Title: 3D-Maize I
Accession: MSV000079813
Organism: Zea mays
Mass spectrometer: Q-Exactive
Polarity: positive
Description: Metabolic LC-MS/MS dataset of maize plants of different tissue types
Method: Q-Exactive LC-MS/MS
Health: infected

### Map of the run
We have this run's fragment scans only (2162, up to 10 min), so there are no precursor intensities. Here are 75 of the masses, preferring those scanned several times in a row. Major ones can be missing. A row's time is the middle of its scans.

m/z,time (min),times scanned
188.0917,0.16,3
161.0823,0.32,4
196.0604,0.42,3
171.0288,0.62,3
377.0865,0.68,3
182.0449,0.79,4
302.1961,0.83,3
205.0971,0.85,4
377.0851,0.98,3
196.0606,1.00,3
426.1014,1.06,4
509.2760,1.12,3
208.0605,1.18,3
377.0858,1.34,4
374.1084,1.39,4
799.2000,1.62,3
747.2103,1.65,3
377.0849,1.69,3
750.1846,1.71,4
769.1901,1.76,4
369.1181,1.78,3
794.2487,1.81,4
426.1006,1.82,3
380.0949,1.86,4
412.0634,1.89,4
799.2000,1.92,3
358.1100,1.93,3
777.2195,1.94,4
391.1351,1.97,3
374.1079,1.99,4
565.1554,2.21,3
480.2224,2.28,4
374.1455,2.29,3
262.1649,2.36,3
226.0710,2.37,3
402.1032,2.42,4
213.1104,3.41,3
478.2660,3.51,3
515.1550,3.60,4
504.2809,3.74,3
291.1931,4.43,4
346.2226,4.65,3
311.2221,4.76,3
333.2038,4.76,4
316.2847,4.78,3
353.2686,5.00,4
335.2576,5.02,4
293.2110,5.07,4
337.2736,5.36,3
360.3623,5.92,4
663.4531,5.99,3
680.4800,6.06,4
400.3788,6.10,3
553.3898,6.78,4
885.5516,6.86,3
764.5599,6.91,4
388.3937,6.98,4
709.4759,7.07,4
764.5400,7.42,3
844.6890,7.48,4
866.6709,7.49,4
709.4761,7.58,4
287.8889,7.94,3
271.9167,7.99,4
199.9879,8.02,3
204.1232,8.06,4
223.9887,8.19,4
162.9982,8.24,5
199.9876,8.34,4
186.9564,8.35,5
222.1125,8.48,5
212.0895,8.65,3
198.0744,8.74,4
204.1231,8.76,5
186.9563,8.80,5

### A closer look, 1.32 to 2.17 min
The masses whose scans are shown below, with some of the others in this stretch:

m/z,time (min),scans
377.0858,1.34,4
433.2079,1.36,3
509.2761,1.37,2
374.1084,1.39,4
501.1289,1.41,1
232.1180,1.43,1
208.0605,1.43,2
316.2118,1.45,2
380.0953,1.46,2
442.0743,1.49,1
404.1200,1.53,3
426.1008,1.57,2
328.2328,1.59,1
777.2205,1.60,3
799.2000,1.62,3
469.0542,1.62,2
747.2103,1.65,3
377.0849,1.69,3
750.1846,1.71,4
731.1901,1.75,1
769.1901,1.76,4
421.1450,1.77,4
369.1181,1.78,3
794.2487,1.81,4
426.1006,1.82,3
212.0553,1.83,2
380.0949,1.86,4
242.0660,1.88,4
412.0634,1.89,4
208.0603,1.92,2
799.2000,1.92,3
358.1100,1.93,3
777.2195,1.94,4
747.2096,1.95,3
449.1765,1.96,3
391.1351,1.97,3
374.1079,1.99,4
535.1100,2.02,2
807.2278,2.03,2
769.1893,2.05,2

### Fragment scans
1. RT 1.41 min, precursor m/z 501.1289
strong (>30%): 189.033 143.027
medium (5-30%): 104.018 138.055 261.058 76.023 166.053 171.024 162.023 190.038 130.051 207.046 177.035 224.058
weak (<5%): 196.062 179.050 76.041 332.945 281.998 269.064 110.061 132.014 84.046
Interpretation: Ion formula probably C19H25N4O10S+. (p = 0.64).
Peaks: 130.051 C5H8NO3+; 138.055 C7H8NO2+; 143.027 C5H7N2OS+; 162.023 C5H8NO3S+; 179.050 C13H7O+; 189.033 C6H9N2O3S+

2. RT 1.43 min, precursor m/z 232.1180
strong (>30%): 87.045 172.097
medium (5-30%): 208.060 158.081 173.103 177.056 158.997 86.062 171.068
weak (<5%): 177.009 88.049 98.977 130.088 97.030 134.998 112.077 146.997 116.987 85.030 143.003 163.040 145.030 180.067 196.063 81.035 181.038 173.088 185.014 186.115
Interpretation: Ion formula probably C10H18NO5+. This ion alone may not settle the call. (p = 0.69).
Peaks: 87.045 C4H7O2+; 158.081 C7H12NO3+ loss of C3H6O2; 172.097 C8H14NO3+ loss of C2H4O2

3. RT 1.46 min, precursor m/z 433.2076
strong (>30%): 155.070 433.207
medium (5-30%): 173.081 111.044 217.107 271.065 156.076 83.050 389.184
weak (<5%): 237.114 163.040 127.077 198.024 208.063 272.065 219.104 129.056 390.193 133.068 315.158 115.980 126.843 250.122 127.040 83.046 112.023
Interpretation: Tentatively Lactone G (AA-DEG), O=C1CCCCC(=O)OCCOCCO1 (C10H16O5, [2M+H]+). This ion alone may not settle the call. (p = 0.56).
Peaks: 111.044 C6H7O2+; 155.070 C8H11O3+; 173.081 C8H13O4+; 217.107 C10H17O5+; 433.207 C20H33O10+ precursor

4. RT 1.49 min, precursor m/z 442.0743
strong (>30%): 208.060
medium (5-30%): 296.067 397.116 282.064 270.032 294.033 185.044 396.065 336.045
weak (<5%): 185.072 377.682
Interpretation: Ion C16H21KNO11+, likely [M+K]+ of C16H21NO11; structure open. This ion alone may not settle the call. (p = 0.79).
Peaks: 185.044 C8H9O5+; 185.072 C11H14K+; 208.060 C10H10NO4+; 296.067 C12H17KO6+•

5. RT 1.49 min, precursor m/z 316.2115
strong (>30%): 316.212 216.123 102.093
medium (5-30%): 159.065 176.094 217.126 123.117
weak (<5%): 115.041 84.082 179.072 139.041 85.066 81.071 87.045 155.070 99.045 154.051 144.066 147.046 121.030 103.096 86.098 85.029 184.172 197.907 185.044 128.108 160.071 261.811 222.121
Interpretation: [M+H]+ of C16H29NO5; a weak lead is COC(=O)CCC(=O)OCCN1C(C)(C)CC(O)CC1(C)C or something close to it. This scan alone may not settle the call. (p = 0.51).
Peaks: 123.117 C9H15+; 159.065 C7H11O4+; 216.123 C10H18NO4+; 316.212 C16H30NO5+ precursor
Ranked candidates for C16H29NO5 [M+H]+: COC(=O)CCC(=O)OCCN1C(C)(C)CC(O)CC1(C)C: 26%; C=C(CC(=O)OC)OOCCN1C(C)(C)CC(O)CC1(C)C: 5%; COC(=O)CCC(=O)OCCN1C(C)(C)CCC(O)C1(C)C: 4%; COC(=O)CCC(=O)OC1CC(C)(C)N(CCO)C(C)(C)C1 (in silico): 3%; other: 62%

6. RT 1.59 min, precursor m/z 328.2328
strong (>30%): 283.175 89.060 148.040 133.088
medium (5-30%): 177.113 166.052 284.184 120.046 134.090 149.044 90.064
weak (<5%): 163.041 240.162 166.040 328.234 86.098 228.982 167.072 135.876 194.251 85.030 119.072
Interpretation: Ion C14H34NO7+, likely [M+NH4]+ of C14H30O7; structure open. This scan alone may not settle the call. (p = 0.77).
Peaks: 89.060 C4H9O2+; 177.113 C8H17O4+; 283.175 C12H27O7+ loss of C2H7N; 328.234 C14H34NO7+ precursor
Ranked candidates for C14H30O7 [M+NH4]+: CCOCCOCCOCCOCCOCCOCCO: 13%; CCC(O)COCCOCCOCCOCCOCCO: 4%; other: 83%

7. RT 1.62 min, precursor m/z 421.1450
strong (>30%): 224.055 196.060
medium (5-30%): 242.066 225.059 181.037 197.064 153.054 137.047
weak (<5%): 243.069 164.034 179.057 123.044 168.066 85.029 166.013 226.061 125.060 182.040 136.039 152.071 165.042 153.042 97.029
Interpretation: Likely COc1ccc2c(c1OC)OC(OC1OC(CO)C(O)C(O)C1O)C(=O)N2O or a close isomer (C16H21NO11, [M+NH4]+). (p = 0.72). Likely class: Organooxygen compounds.
Peaks: 153.054 C8H9O3+; 181.037 C8H7NO4+•; 196.060 C9H10NO4+; 224.055 C10H10NO5+; 242.066 C10H12NO6+

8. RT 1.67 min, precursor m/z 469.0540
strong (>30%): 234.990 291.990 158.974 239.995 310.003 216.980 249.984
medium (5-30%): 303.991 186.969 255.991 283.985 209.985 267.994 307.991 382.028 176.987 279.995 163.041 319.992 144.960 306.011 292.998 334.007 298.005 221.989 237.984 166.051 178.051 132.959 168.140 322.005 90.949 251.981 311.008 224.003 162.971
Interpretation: Reads as metal adduct ion. (p = 0.52)

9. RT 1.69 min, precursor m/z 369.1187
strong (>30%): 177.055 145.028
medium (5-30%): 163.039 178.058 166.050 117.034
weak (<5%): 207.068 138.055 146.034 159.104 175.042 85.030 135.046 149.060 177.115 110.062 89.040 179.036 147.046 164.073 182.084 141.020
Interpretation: Ion C17H21O9+, likely [M+H]+ of C17H20O9; structure open. This scan alone may not settle the call. (p = 0.92).
Peaks: 117.034 C8H5O+; 145.028 C9H5O2+; 163.039 C9H7O3+; 177.055 C10H9O3+
Ranked candidates for C17H20O9 [M+H]+: 4-Feruloylquinic acid, COc1cc(C=CC(=O)OC2C(O)CC(O)(C(=O)O)CC2O)ccc1O: 9%; 3-O-Feruloylquinic acid, COc1cc(C=CC(=O)OC2CC(O)(C(=O)O)CC(O)C2O)ccc1O: 7%; COc1ccc(C=CC(=O)OC2C(O)CC(O)(C(=O)O)CC2O)cc1O: 3%; other: 81%

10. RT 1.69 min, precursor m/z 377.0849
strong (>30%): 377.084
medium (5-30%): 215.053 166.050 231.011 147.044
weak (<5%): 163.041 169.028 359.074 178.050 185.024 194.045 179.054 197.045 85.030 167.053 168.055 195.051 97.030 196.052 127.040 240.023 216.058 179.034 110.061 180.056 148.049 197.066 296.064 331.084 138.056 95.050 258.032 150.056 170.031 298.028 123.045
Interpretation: Likely Chlorogenic Acid, O=C(C=Cc1ccc(O)c(O)c1)OC1CC(O)(C(=O)O)CC(O)C1O or a close isomer (C16H18O9, [M+Na]+). (p = 0.77).
Peaks: 123.045 C7H7O2+; 147.044 C9H7O2+; 179.034 C9H7O4+; 196.052 C13H8O2+•; 197.045 C9H9O5+; 197.066 C6H13O7+; 215.053 C7H12NaO6+; 231.011 C6H8NaO8+; 359.074 C16H16NaO8+ loss of H2O; 377.084 C16H18NaO9+ precursor
Ranked candidates for C16H18O9 [M+Na]+: Chlorogenic Acid, O=C(C=Cc1ccc(O)c(O)c1)OC1CC(O)(C(=O)O)CC(O)C1O: 28%; Cryptochlorogenic acid, O=C(C=Cc1ccc(O)c(O)c1)OC1C(O)CC(O)(C(=O)O)CC1O: 12%; O=C(C=Cc1ccc(O)cc1)OC1C(O)C(O)CC(O)(C(=O)O)C1O: 6%; 1-Caffeoylquinic acid, O=C(C=Cc1ccc(O)c(O)c1)OC1(C(=O)O)CC(O)C(O)C(O)C1: 4%; other: 50%

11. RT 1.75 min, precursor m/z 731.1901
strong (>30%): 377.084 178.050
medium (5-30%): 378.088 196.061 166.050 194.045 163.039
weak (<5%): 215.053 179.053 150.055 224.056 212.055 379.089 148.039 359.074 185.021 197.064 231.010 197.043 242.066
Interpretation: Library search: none. No confident formula.

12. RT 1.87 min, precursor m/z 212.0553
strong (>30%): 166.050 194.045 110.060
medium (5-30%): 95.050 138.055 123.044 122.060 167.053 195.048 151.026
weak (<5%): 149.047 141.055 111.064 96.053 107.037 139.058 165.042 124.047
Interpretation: The ion is C9H10NO5+. (p = 1.00). Likely class: Benzoxazines.
Peaks: 95.050 C6H7O+; 110.060 C6H8NO+; 122.060 C7H8NO+ loss of C2H2O4; 123.044 C7H7O2+ loss of C2H3NO3; 138.055 C7H8NO2+ loss of C2H2O3; 166.050 C8H8NO3+ loss of CH2O2; 194.045 C9H8NO4+ loss of H2O

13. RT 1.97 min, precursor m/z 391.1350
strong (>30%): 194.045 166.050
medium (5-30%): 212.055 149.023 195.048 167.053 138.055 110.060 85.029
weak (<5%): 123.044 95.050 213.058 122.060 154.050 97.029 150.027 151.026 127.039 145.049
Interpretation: [M+NH4]+ of C15H19NO10: DIMBOA + O-Hex, COc1ccc2c(c1)OC(OC1OC(CO)C(O)C(O)C1O)C(=O)N2O, or an isomer much like it. (p = 0.90).
Peaks: 85.029 C4H5O2+; 110.060 C6H8NO+; 123.044 C7H7O2+; 138.055 C7H8NO2+; 149.023 C8H5O3+; 166.050 C8H8NO3+; 194.045 C9H8NO4+; 212.055 C9H10NO5+

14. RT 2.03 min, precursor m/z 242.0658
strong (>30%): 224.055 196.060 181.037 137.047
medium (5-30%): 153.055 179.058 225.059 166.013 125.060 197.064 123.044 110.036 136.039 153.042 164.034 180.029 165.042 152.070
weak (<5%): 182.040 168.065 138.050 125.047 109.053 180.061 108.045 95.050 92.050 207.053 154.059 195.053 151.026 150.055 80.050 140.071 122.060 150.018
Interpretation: The ion is C10H12NO6+. (p = 1.00).
Peaks: 123.044 C7H7O2+; 125.060 C7H9O2+; 136.039 C7H6NO2+; 137.047 C7H7NO2+•; 152.070 C8H10NO2+ loss of C2H2O4; 153.055 C8H9O3+ loss of C2H3NO3; 164.034 C8H6NO3+ loss of C2H6O3; 166.013 C7H4NO4+ loss of C3H8O2; 168.065 C8H10NO3+ loss of C2H2O3; 179.058 C9H9NO3+•; 180.029 C8H6NO4+ loss of C2H6O2; 181.037 C8H7NO4+•; 196.060 C9H10NO4+ loss of CH2O2; 224.055 C10H10NO5+ loss of H2O

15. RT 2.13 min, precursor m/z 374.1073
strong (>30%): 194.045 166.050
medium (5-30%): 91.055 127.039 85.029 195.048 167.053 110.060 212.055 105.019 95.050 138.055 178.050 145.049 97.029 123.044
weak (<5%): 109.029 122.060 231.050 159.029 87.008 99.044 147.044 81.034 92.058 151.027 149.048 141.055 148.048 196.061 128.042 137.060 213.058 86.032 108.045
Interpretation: Comes out with scan 13, and together they fit one molecule, C15H19NO10, as [M+NH4]+ there and [M+H]+ here. [M+H]+ of C15H19NO10. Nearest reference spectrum DIMBOA + O-Hex, COc1ccc2c(c1)OC(OC1OC(CO)C(O)C(O)C1O)C(=O)N2O; the fit is partial, so an isomer is as likely.
Peaks: 85.029 C4H5O2+; 95.050 C6H7O+; 110.060 C6H8NO+; 122.060 C7H8NO+; 138.055 C7H8NO2+; 166.050 C8H8NO3+; 178.050 C9H8NO3+; 194.045 C9H8NO4+; 196.061 C9H10NO4+; 212.055 C9H10NO5+

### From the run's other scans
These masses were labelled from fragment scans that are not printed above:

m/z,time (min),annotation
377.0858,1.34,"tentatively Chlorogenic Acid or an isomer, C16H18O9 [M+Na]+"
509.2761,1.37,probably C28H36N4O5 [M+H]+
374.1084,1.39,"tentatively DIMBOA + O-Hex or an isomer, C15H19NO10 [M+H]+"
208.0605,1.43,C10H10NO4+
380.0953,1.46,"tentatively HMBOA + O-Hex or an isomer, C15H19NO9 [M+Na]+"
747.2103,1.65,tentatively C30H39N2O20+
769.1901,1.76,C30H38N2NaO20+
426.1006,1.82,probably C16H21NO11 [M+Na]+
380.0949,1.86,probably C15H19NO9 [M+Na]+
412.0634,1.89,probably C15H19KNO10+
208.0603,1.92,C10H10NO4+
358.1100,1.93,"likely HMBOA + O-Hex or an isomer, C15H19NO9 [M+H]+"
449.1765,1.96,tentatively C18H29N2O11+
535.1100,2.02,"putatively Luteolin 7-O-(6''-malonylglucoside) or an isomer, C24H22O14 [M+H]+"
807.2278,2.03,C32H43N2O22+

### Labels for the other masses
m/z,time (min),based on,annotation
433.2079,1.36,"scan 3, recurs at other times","tentatively Lactone G (AA-DEG), C10H16O5 [2M+H]+, usually a lab contaminant (perhaps background, or a peak's tail)"
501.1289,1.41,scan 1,tentatively C19H25N4O10S+
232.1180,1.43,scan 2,tentatively C10H18NO5+
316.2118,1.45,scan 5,"tentatively COC(=O)CCC(=O)OCCN1C(C)(C)CC(O)CC1(C)C or an isomer, C16H29NO5 [M+H]+, usually a lab contaminant"
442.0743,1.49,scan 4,probably C16H21NO11 [M+K]+
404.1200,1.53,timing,probably [M+H]+ of the molecule that gives 442.0743 (C16H21NO11)
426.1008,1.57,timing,probably [M+Na]+ of the molecule that gives 442.0743 (C16H21NO11)
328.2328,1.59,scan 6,probably C14H30O7 [M+NH4]+
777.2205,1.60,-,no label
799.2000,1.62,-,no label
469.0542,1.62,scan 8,probably a metal adduct ion
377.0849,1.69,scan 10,"likely Chlorogenic Acid or an isomer, C16H18O9 [M+Na]+"
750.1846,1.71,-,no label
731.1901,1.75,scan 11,no label
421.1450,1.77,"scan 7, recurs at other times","likely COc1ccc2c(c1OC)OC(OC1OC(CO)C(O)C(O)C1O)C(=O)N2O or an isomer, C16H21NO11 [M+NH4]+ (perhaps background, or a peak's tail)"
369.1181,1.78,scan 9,probably C17H20O9 [M+H]+
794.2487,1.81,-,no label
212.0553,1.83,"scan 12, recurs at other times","C9H10NO5+ (perhaps background, or a peak's tail)"
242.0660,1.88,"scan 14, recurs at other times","C10H12NO6+ (perhaps background, or a peak's tail)"
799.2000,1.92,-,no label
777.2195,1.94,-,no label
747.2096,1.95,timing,probably [2M+H]+ of the molecule that gives 391.1351 (DIMBOA + O-Hex or an isomer)
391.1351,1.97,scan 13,"DIMBOA + O-Hex or an isomer, C15H19NO10 [M+NH4]+"
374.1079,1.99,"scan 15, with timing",probably [M+H]+ of the molecule that gives 391.1351 (DIMBOA + O-Hex or an isomer)
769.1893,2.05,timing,probably [2M+Na]+ of the molecule that gives 391.1351 (DIMBOA + O-Hex or an isomer)

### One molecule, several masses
- At 1.49 min, 3 masses probably come from one molecule, C16H21NO11: 442.0743 [M+K]+, 404.1200 [M+H]+ and 426.1008 [M+Na]+.
- At 1.97 min, 4 masses probably come from one molecule, DIMBOA + O-Hex or an isomer (C15H19NO10): 391.1351 [M+NH4]+, 374.1079 [M+H]+, 747.2096 [2M+H]+ and 769.1893 [2M+Na]+.